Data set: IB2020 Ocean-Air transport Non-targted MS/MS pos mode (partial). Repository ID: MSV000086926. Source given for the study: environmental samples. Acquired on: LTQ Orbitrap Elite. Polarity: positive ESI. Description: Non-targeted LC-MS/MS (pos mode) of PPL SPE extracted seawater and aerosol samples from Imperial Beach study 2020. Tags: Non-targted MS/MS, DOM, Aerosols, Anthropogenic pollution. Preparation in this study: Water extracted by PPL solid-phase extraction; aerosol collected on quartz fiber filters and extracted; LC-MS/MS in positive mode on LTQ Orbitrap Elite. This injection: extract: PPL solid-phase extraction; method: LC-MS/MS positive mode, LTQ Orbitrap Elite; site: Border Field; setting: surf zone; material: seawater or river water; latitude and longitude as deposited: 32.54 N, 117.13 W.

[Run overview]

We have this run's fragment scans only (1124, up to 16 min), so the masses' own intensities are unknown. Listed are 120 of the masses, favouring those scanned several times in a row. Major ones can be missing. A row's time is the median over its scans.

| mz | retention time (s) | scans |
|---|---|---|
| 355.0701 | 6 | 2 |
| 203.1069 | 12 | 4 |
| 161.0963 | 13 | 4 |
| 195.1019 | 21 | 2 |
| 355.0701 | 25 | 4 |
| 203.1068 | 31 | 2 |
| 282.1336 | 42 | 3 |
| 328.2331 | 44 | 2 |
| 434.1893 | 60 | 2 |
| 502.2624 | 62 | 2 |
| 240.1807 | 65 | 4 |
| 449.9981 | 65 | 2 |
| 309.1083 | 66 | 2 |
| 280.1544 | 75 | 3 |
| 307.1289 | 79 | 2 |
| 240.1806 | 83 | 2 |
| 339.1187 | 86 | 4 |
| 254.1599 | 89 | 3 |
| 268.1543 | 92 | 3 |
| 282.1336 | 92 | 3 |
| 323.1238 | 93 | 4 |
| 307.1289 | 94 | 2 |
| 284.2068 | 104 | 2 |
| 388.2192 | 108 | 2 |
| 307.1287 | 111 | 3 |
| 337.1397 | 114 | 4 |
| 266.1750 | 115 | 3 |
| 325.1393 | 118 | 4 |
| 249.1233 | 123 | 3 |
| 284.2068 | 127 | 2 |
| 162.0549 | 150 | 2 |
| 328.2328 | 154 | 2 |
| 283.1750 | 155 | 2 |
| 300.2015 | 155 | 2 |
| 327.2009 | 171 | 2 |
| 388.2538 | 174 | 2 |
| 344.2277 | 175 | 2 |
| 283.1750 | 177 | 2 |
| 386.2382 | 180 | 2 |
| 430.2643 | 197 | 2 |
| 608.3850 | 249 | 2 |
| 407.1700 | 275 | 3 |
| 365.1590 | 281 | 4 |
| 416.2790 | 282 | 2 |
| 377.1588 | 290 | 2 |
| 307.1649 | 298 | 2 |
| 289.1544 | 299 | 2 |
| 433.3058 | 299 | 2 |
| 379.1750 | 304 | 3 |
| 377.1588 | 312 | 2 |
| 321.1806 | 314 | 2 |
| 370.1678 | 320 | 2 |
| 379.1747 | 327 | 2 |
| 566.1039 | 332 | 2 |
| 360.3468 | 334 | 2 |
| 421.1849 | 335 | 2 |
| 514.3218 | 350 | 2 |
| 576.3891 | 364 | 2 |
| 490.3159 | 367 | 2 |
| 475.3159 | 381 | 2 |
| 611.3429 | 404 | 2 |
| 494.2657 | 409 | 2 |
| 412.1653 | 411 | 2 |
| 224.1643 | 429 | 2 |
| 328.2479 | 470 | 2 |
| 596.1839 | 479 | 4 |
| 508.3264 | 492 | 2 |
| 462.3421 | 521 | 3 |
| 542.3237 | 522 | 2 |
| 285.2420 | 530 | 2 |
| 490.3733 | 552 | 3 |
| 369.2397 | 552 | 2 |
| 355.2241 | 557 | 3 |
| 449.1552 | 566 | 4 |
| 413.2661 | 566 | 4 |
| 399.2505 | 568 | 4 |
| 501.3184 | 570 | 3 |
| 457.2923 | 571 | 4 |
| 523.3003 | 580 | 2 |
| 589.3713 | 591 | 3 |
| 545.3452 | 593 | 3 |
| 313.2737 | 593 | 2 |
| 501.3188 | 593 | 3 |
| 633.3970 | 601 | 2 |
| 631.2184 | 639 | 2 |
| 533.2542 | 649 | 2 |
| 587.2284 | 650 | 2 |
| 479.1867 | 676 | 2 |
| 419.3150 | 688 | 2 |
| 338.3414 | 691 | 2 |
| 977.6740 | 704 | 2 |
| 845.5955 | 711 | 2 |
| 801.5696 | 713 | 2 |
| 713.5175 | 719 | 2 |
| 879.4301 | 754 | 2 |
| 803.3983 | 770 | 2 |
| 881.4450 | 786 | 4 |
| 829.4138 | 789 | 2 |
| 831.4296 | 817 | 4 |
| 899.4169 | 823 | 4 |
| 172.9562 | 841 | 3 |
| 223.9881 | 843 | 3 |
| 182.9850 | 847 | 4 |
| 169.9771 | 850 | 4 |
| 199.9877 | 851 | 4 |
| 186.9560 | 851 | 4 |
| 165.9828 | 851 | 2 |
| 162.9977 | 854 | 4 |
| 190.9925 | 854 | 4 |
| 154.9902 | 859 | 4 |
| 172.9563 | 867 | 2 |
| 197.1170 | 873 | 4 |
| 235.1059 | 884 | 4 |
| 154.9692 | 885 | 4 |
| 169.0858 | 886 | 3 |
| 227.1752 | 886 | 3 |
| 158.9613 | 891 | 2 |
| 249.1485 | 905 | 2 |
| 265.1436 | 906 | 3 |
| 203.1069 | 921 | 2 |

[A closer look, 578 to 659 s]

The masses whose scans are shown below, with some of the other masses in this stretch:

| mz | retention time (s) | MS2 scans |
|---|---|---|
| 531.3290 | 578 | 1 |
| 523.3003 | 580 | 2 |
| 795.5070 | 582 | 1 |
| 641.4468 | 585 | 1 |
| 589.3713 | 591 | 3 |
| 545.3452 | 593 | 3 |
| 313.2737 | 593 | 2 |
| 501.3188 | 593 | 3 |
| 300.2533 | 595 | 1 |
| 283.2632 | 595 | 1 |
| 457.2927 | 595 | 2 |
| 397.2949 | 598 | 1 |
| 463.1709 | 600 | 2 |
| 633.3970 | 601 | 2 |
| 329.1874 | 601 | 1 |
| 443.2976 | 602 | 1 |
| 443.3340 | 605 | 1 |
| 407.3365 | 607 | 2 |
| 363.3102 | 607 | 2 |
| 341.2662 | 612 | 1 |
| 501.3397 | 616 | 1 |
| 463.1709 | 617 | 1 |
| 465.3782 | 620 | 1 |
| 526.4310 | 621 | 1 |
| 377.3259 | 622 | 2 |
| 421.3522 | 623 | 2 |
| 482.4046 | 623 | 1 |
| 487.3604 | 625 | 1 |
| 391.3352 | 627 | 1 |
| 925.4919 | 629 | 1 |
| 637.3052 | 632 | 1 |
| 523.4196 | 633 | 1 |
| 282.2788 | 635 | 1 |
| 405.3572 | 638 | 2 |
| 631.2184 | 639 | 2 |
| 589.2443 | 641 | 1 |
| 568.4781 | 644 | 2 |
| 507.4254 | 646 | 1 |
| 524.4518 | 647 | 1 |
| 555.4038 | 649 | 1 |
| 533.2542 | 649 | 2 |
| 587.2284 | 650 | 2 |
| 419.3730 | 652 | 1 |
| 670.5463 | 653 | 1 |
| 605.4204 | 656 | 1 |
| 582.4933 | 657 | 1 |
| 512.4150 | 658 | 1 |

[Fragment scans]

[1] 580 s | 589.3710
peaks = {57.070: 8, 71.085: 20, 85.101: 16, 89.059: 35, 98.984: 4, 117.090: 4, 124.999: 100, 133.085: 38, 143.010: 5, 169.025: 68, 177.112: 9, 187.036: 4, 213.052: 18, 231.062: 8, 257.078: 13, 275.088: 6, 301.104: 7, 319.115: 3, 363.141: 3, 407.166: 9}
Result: C27H58O11P+; most likely C27H57O11P as [M+H]+. No structure assigned. Likely class: Organic phosphoric acids and derivatives.
Structure candidates for C27H57O11P [M+H]+, most likely first: CCCCCCCCCCCCCOCCOCCOCCOCCOCCOCCOCCOP(=O)(O)O (in silico), p=0.06; CC(C)CCCCCCCCCCOCCOCCOCCOCCOCCOCCOCCOP(=O)(O)O (in silico), p=0.04; other, p=0.90
Peak assignments: 57.070: C4H9+; 71.085: C5H11+; 85.101: C6H13+; 89.059: C4H9O2+; 124.999: C2H6O4P+; 133.085: C6H13O3+; 143.010: C2H8O5P+; 169.025: C4H10O5P+; 177.112: C8H17O4+; 213.052: C6H14O6P+; 231.062: C6H16O7P+; 257.078: C8H18O7P+; 275.088: C8H20O8P+; 301.104: C10H22O8P+; 407.166: C14H32O11P+

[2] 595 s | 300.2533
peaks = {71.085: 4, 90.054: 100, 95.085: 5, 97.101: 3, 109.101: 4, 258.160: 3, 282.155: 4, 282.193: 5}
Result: Putatively Ala-C14:0 (C17H33NO3, [M+H]+): CC(NC(=O)CCCCCCCCCCCCC)C(=O)O Chain, branch and double-bond positions are not determined.
Peak assignments: 71.085: C5H11+; 90.054: C3H8NO2+; 95.085: C7H11+; 97.101: C7H13+; 109.101: C8H13+

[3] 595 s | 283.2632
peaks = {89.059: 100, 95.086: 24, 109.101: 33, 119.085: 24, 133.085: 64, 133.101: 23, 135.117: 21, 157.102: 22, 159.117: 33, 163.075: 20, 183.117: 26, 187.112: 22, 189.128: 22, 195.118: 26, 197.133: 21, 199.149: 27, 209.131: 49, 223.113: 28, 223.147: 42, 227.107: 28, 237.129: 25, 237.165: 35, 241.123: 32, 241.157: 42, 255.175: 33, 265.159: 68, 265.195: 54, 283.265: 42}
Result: Best ion formula, uncertain: C18H35O2+.

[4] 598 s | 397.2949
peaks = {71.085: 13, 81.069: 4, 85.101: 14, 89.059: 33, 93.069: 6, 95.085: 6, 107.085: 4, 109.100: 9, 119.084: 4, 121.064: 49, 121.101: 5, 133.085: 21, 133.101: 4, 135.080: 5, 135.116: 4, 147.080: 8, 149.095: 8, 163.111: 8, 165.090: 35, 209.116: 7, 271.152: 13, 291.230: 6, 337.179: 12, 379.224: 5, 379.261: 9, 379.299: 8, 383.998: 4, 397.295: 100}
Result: Tentatively nonoxynol 4, CCCCCCCCCc1ccc(OCCOCCOCCOCCO)cc1 or a related isomer (C23H40O5, [M+H]+). Likely class: Phenol ethers.
Structure candidates for C23H40O5 [M+H]+, most likely first: nonoxynol 4, CCCCCCCCCc1ccc(OCCOCCOCCOCCO)cc1, p=0.34; CCCCCCC(C)(C)c1ccc(OCCOCCOCCOCCO)cc1, p=0.10; other, p=0.56
Peak assignments: 71.085: C5H11+; 81.069: C6H9+; 85.101: C6H13+; 93.069: C7H9+; 95.085: C7H11+; 107.085: C8H11+; 109.100: C8H13+; 119.084: C9H11+; 121.064: C8H9O+; 121.101: C9H13+; 133.101: C10H13+; 135.080: C9H11O+; 135.116: C10H15+; 147.080: C10H11O+; 149.095: C10H13O+; 163.111: C11H15O+; 165.090: C10H13O2+; 209.116: C12H17O3+; 271.152: C14H23O5+; 291.230: C19H31O2+; 397.295: precursor

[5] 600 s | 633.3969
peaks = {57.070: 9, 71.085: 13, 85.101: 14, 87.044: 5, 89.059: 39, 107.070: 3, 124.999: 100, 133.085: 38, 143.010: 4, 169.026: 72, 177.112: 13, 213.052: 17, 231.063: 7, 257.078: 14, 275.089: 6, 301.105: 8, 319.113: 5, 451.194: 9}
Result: Low-mass fragments fit 133.085 C6H13O3+, 89.059 C4H9O2+, 85.101 C6H13+, 71.085 C5H11+, 57.070 C4H9+. Ranked ion formulas (unconfirmed): C34H58NaO9+ 0.27. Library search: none.

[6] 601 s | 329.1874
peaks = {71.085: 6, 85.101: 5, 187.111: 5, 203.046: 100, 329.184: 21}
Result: Best ion formula, uncertain: C19H30KO2+. Another ion of the same compound would help confirm this.
Peak assignments: 71.085: C5H11+; 85.101: C6H13+; 187.111: C13H15O+; 203.046: C10H12KO2+; 329.184: precursor

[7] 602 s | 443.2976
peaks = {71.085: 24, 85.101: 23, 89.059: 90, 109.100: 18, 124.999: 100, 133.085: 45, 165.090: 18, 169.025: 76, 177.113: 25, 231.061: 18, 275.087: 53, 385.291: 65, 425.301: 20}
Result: Tentatively 3,6,9,12,15-Pentaoxaheptacosanoicacid, CCCCCCCCCCCCOCCOCCOCCOCCOCC(=O)O or a related isomer (C22H44O7, [M+Na]+). This scan alone may not settle the call.
Peak assignments: 71.085: C5H11+; 85.101: C6H13+; 89.059: C4H9O2+; 109.100: C8H13+; 133.085: C6H13O3+; 165.090: C10H13O2+; 385.291: C20H42NaO5+ (loss of C2H2O2)

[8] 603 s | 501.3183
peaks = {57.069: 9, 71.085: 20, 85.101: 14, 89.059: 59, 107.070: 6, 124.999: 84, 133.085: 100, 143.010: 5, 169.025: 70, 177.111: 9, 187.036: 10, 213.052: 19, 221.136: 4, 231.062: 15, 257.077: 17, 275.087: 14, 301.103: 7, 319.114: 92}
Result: Tentatively CCCCCCCCCCCCCOCCOCCOCCOCCOCCOP(=O)(O)O or a related isomer (C23H49O9P, [M+H]+). Likely class: Organic phosphoric acids and derivatives.
Structure candidates for C23H49O9P [M+H]+, most likely first: CCCCCCCCCCCCCOCCOCCOCCOCCOCCOP(=O)(O)O, p=0.21; other, p=0.79
Peak assignments: 57.069: C4H9+; 71.085: C5H11+; 85.101: C6H13+; 89.059: C4H9O2+; 107.070: C4H11O3+; 124.999: C2H6O4P+; 133.085: C6H13O3+; 143.010: C2H8O5P+; 169.025: C4H10O5P+; 177.111: C8H17O4+; 187.036: C4H12O6P+; 213.052: C6H14O6P+; 231.062: C6H16O7P+; 257.077: C8H18O7P+; 275.087: C8H20O8P+; 301.103: C10H22O8P+; 319.114: C10H24O9P+

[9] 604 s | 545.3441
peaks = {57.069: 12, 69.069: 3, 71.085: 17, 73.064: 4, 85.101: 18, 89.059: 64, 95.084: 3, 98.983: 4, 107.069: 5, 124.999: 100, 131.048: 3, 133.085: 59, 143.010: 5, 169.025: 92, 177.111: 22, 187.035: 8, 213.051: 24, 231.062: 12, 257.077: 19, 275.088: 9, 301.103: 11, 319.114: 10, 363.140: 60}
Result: Tentatively CCCCCCCCCCCCCOCCOCCOCCOCCOCCOCCOP(=O)(O)O or a related isomer (C25H53O10P, [M+H]+). Likely class: Organic phosphoric acids and derivatives.
Structure candidates for C25H53O10P [M+H]+, most likely first: CCCCCCCCCCCCCOCCOCCOCCOCCOCCOCCOP(=O)(O)O, p=0.18; CC(C)CCCCCCCCCCOCCOCCOCCOCCOCCOCCOP(=O)(O)O, p=0.08; other, p=0.74
Peak assignments: 57.069: C4H9+; 71.085: C5H11+; 73.064: C4H9O+; 85.101: C6H13+; 89.059: C4H9O2+; 98.983: H4O4P+; 107.069: C4H11O3+; 124.999: C2H6O4P+; 133.085: C6H13O3+; 143.010: C2H8O5P+; 169.025: C4H10O5P+; 177.111: C8H17O4+; 187.035: C4H12O6P+; 213.051: C6H14O6P+; 231.062: C6H16O7P+; 257.077: C8H18O7P+; 275.088: C8H20O8P+; 301.103: C10H22O8P+; 319.114: C10H24O9P+; 363.140: C12H28O10P+

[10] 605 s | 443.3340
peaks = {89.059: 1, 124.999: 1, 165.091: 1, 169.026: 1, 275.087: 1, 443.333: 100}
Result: Ion formula C23H48NaO6+; adduct and structure open. Another ion of the same compound would help confirm this.

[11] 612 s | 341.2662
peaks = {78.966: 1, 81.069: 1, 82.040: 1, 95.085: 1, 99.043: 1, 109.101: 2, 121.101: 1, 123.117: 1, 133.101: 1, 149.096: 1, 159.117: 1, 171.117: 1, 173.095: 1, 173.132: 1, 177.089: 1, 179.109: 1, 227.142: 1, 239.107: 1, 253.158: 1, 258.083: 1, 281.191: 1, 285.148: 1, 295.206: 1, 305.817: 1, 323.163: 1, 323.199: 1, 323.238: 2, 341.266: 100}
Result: Ion formula C18H38NaO4+; adduct and structure open. Another ion of the same compound would help confirm this.

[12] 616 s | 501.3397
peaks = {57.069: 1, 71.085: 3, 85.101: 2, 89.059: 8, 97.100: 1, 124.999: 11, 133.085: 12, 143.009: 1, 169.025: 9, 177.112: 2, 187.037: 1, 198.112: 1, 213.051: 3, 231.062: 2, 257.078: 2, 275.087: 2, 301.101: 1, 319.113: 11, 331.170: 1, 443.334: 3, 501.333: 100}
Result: Low-mass fragments fit 133.085 C6H13O3+, 89.059 C4H9O2+, 85.101 C6H13+, 71.085 C5H11+, 57.069 C4H9+. No confident formula. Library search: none.

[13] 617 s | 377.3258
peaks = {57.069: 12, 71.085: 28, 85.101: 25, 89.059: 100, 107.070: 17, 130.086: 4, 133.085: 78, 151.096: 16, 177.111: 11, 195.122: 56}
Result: Tentatively 2-[2-[2-(2-tridecoxyethoxy)ethoxy]ethoxy]ethanol, CCCCCCCCCCCCCOCCOCCOCCOCCO or a related isomer (C21H44O5, [M+H]+). Likely class: Organooxygen compounds.
Peak assignments: 57.069: C4H9+; 71.085: C5H11+; 85.101: C6H13+; 107.070: C4H11O3+; 151.096: C6H15O4+; 195.122: C8H19O5+

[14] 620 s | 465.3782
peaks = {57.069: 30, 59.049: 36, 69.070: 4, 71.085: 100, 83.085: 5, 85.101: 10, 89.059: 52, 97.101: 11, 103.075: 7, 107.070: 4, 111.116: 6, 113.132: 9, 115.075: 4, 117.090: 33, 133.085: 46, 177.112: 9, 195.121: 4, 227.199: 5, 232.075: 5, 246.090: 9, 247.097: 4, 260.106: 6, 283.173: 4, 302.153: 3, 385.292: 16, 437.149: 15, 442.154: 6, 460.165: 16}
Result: Tentatively CCCCCCCCCCCCCOCCOCCOCCOCCOCCOCCO or a related isomer (C25H52O7, [M+H]+). Likely class: Organooxygen compounds.
Structure candidates for C25H52O7 [M+H]+, most likely first: CCCCCCCCCCCCCOCCOCCOCCOCCOCCOCCO, p=0.20; CCCCCCCCCCCCOCC(C)OCCOCCOCCOCCOCCO (in silico), p=0.04; other, p=0.76
Peak assignments: 57.069: C4H9+; 59.049: C3H7O+; 71.085: C5H11+; 83.085: C6H11+; 85.101: C6H13+; 97.101: C7H13+; 103.075: C5H11O2+; 107.070: C4H11O3+; 111.116: C8H15+; 113.132: C8H17+; 115.075: C6H11O2+; 117.090: C6H13O2+; 283.173: C12H27O7+

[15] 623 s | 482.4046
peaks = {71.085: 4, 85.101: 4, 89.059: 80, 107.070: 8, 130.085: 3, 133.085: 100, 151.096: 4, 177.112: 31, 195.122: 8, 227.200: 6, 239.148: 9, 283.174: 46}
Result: C25H56NO7+; most likely C25H52O7 as [M+NH4]+. No structure assigned. Likely class: Organooxygen compounds.
Structure candidates for C25H52O7 [M+NH4]+, most likely first: CCCCCCCCCCCCCOCCOCCOCCOCCOCCOCCO, p=0.27; CCCCCCCCCCCC(C)OCCOCCOCCOCCOCCOCCO (in silico), p=0.08; other, p=0.65
Peak assignments: 71.085: C5H11+; 107.070: C4H11O3+; 151.096: C6H15O4+; 195.122: C8H19O5+; 227.200: C14H27O2+; 239.148: C10H23O6+; 283.174: C12H27O7+

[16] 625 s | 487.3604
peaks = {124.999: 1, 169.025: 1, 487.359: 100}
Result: Comes out with scan 14, and the two masses fit one molecule, C25H52O7, as [M+H]+ there and [M+Na]+ here. So this ion is probably C25H52NaO7+.

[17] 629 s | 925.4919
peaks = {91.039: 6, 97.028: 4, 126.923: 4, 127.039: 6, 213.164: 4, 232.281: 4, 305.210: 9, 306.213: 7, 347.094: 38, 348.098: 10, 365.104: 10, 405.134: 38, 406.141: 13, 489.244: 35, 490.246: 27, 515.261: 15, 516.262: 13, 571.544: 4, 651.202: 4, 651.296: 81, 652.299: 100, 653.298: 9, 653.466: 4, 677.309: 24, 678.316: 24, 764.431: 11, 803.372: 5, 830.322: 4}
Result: Low-mass fragments fit 127.039 C6H7O3+, 91.039 C3H7O3+. No confident formula. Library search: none.

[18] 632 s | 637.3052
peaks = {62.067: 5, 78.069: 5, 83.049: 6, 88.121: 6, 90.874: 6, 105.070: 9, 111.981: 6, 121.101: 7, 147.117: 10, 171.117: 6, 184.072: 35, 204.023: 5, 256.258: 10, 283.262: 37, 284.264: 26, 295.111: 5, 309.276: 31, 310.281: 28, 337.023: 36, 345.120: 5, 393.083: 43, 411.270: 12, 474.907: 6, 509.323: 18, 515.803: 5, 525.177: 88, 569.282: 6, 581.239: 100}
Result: Low-mass fragments fit 171.117 C13H15+, 121.101 C9H13+, 105.070 C8H9+, 83.049 C5H7O+. No confident formula. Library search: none.

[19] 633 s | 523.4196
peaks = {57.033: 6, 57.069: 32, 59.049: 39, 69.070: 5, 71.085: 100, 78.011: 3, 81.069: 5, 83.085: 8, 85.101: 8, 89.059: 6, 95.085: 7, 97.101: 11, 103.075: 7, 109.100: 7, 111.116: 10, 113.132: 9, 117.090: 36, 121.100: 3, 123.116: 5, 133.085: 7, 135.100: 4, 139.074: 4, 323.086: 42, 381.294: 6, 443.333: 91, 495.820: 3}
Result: Best ion formula, uncertain: C28H59O8+. Likely class: Organooxygen compounds.
Peak assignments: 57.033: C3H5O+; 57.069: C4H9+; 59.049: C3H7O+; 69.070: C5H9+; 71.085: C5H11+; 81.069: C6H9+; 83.085: C6H11+; 85.101: C6H13+; 95.085: C7H11+; 97.101: C7H13+; 103.075: C5H11O2+; 109.100: C8H13+; 111.116: C8H15+; 113.132: C8H17+; 117.090: C6H13O2+; 123.116: C9H15+; 135.100: C6H15O3+

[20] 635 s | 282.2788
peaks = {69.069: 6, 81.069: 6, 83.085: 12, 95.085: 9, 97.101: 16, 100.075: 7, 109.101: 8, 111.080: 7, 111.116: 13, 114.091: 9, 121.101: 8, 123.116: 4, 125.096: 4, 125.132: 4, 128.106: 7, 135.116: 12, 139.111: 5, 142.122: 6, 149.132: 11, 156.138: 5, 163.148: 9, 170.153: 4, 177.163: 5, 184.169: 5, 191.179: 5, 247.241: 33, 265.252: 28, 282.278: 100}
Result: A weak lead: FA 18:1 amide, C18H35NO, [M+H]+.
Peak assignments: 69.069: C5H9+; 81.069: C6H9+; 83.085: C6H11+; 95.085: C7H11+; 97.101: C7H13+; 100.075: C5H10NO+; 109.101: C8H13+; 111.080: C7H11O+; 111.116: C8H15+; 114.091: C6H12NO+; 121.101: C9H13+; 123.116: C9H15+; 125.096: C8H13O+; 125.132: C9H17+; 128.106: C7H14NO+; 135.116: C10H15+; 139.111: C9H15O+; 142.122: C8H16NO+; 149.132: C11H17+; 156.138: C9H18NO+; 170.153: C10H20NO+; 184.169: C11H22NO+ (loss of C7H14); 247.241: C18H31+ (loss of H2O + NH3); 265.252: C18H33O+ (loss of NH3); 282.278: precursor

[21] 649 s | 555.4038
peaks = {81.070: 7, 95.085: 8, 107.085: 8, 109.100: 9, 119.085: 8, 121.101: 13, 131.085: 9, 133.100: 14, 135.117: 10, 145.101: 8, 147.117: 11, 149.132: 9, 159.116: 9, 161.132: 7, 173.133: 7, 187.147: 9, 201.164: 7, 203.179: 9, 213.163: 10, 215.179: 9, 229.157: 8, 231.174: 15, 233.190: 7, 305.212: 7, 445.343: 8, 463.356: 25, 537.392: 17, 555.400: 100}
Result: Ion formula C35H55O5+; adduct and structure open.
Peak assignments: 81.070: C6H9+; 95.085: C7H11+; 107.085: C8H11+; 109.100: C8H13+; 119.085: C9H11+; 121.101: C9H13+; 131.085: C10H11+; 133.100: C10H13+; 135.117: C10H15+; 145.101: C11H13+; 147.117: C11H15+; 149.132: C11H17+; 159.116: C12H15+; 161.132: C12H17+; 187.147: C14H19+; 203.179: C15H23+; 213.163: C16H21+; 215.179: C16H23+; 229.157: C16H21O+; 231.174: C16H23O+; 445.343: C32H45O+; 463.356: C32H47O2+ (loss of C3H8O3); 537.392: C35H53O4+ (loss of H2O); 555.400: precursor

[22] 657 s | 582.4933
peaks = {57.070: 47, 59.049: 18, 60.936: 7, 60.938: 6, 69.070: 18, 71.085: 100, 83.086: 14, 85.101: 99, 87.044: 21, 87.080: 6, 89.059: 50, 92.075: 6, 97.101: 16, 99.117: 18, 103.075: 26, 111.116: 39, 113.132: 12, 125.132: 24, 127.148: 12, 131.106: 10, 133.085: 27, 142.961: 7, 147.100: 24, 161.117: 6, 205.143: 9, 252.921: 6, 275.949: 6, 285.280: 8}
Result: C31H68NO8+; most likely C31H64O8 as [M+NH4]+. No structure assigned. Likely class: Organooxygen compounds.
Structure candidates for C31H64O8 [M+NH4]+, most likely first: CCCCCCCCCCCCCOCC(C)OCC(C)OCC(C)OCC(C)OCCOCCOCCO, p=0.11; CCCCCCCCCCCCCOCCOCC(C)OCC(C)OCC(C)OCC(C)OCCOCCO (in silico), p=0.09; other, p=0.80
Peak assignments: 57.070: C4H9+; 59.049: C3H7O+; 69.070: C5H9+; 71.085: C5H11+; 83.086: C6H11+; 85.101: C6H13+; 87.044: C4H7O2+; 87.080: C5H11O+; 97.101: C7H13+; 99.117: C7H15+; 103.075: C5H11O2+; 111.116: C8H15+; 113.132: C8H17+; 125.132: C9H17+; 127.148: C9H19+; 131.106: C7H15O2+; 147.100: C7H15O3+; 161.117: C8H17O3+; 205.143: C10H21O4+

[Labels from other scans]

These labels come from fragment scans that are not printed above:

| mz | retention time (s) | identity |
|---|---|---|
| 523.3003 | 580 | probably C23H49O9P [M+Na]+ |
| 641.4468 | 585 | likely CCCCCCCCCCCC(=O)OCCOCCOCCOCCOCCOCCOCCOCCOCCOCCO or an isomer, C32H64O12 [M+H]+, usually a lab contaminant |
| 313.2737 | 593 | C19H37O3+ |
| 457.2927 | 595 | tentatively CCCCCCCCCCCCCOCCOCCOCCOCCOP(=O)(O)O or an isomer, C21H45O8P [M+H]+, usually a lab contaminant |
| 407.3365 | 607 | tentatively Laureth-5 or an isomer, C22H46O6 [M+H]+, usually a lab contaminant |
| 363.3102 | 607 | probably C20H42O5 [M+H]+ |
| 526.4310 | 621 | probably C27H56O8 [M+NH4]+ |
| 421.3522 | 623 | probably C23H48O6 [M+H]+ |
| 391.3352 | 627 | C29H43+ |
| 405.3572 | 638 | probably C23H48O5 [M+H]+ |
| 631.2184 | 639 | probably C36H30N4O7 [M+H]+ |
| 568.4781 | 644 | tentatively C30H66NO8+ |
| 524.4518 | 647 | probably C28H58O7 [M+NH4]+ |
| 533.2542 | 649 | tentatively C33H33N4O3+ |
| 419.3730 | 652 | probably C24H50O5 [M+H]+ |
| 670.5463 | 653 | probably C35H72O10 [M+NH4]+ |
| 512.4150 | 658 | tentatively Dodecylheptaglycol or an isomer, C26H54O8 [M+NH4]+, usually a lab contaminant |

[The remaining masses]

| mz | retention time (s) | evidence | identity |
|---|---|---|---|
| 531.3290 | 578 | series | likely an ethoxylated polymer, in a series 44.026 Da apart in neutral mass |
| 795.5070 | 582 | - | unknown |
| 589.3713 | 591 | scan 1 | probably C27H57O11P [M+H]+, in a PEG-type series, so probably a contaminant |
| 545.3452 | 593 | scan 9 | tentatively CCCCCCCCCCCCCOCCOCCOCCOCCOCCOCCOP(=O)(O)O or an isomer, C25H53O10P [M+H]+, usually a lab contaminant |
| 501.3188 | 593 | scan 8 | tentatively CCCCCCCCCCCCCOCCOCCOCCOCCOCCOP(=O)(O)O or an isomer, C23H49O9P [M+H]+, usually a lab contaminant |
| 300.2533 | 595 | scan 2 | putatively Ala-C14:0 or an isomer, C17H33NO3 [M+H]+ |
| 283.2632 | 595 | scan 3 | tentatively C18H35O2+ |
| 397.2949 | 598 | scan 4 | tentatively nonoxynol 4 or an isomer, C23H40O5 [M+H]+, usually a lab contaminant |
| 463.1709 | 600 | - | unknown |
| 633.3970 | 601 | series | likely an ethoxylated polymer, in a series 44.026 Da apart in neutral mass |
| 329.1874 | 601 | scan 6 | tentatively C19H30KO2+ |
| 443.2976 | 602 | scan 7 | tentatively 3,6,9,12,15-Pentaoxaheptacosanoicacid or an isomer, C22H44O7 [M+Na]+, usually a lab contaminant |
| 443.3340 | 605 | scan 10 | probably C23H48NaO6+ |
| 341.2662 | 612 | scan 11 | probably C18H38NaO4+ |
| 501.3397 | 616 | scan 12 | unknown |
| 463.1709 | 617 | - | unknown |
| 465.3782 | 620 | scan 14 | tentatively CCCCCCCCCCCCCOCCOCCOCCOCCOCCOCCO or an isomer, C25H52O7 [M+H]+, usually a lab contaminant |
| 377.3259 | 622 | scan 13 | tentatively 2-[2-[2-(2-tridecoxyethoxy)ethoxy]ethoxy]ethanol or an isomer, C21H44O5 [M+H]+, usually a lab contaminant |
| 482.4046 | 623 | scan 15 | probably C25H52O7 [M+NH4]+ |
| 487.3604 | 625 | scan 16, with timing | probably [M+Na]+ of the molecule that gives 465.3782 (tentatively CCCCCCCCCCCCCOCCOCCOCCOCCOCCOCCO or an isomer), usually a lab contaminant |
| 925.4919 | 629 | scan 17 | unknown |
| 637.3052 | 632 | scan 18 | unknown |
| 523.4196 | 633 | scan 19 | tentatively C28H59O8+ |
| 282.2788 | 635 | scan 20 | tentatively FA 18:1 amide, C18H35NO [M+H]+, usually a lab contaminant |
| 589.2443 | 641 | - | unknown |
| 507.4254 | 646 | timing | probably [M+H]+ of the molecule that gives 524.4518 (C28H58O7) |
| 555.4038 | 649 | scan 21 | C35H55O5+ |
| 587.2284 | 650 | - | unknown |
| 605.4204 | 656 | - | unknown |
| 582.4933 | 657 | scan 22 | probably C31H64O8 [M+NH4]+ |

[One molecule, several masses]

- At 620 s, 2 masses probably come from one molecule, tentatively CCCCCCCCCCCCCOCCOCCOCCOCCOCCOCCO or an isomer (C25H52O7), usually a lab contaminant: 465.3782 [M+H]+ and 487.3604 [M+Na]+.
- At 647 s, 2 masses probably come from one molecule, C28H58O7: 524.4518 [M+NH4]+ and 507.4254 [M+H]+.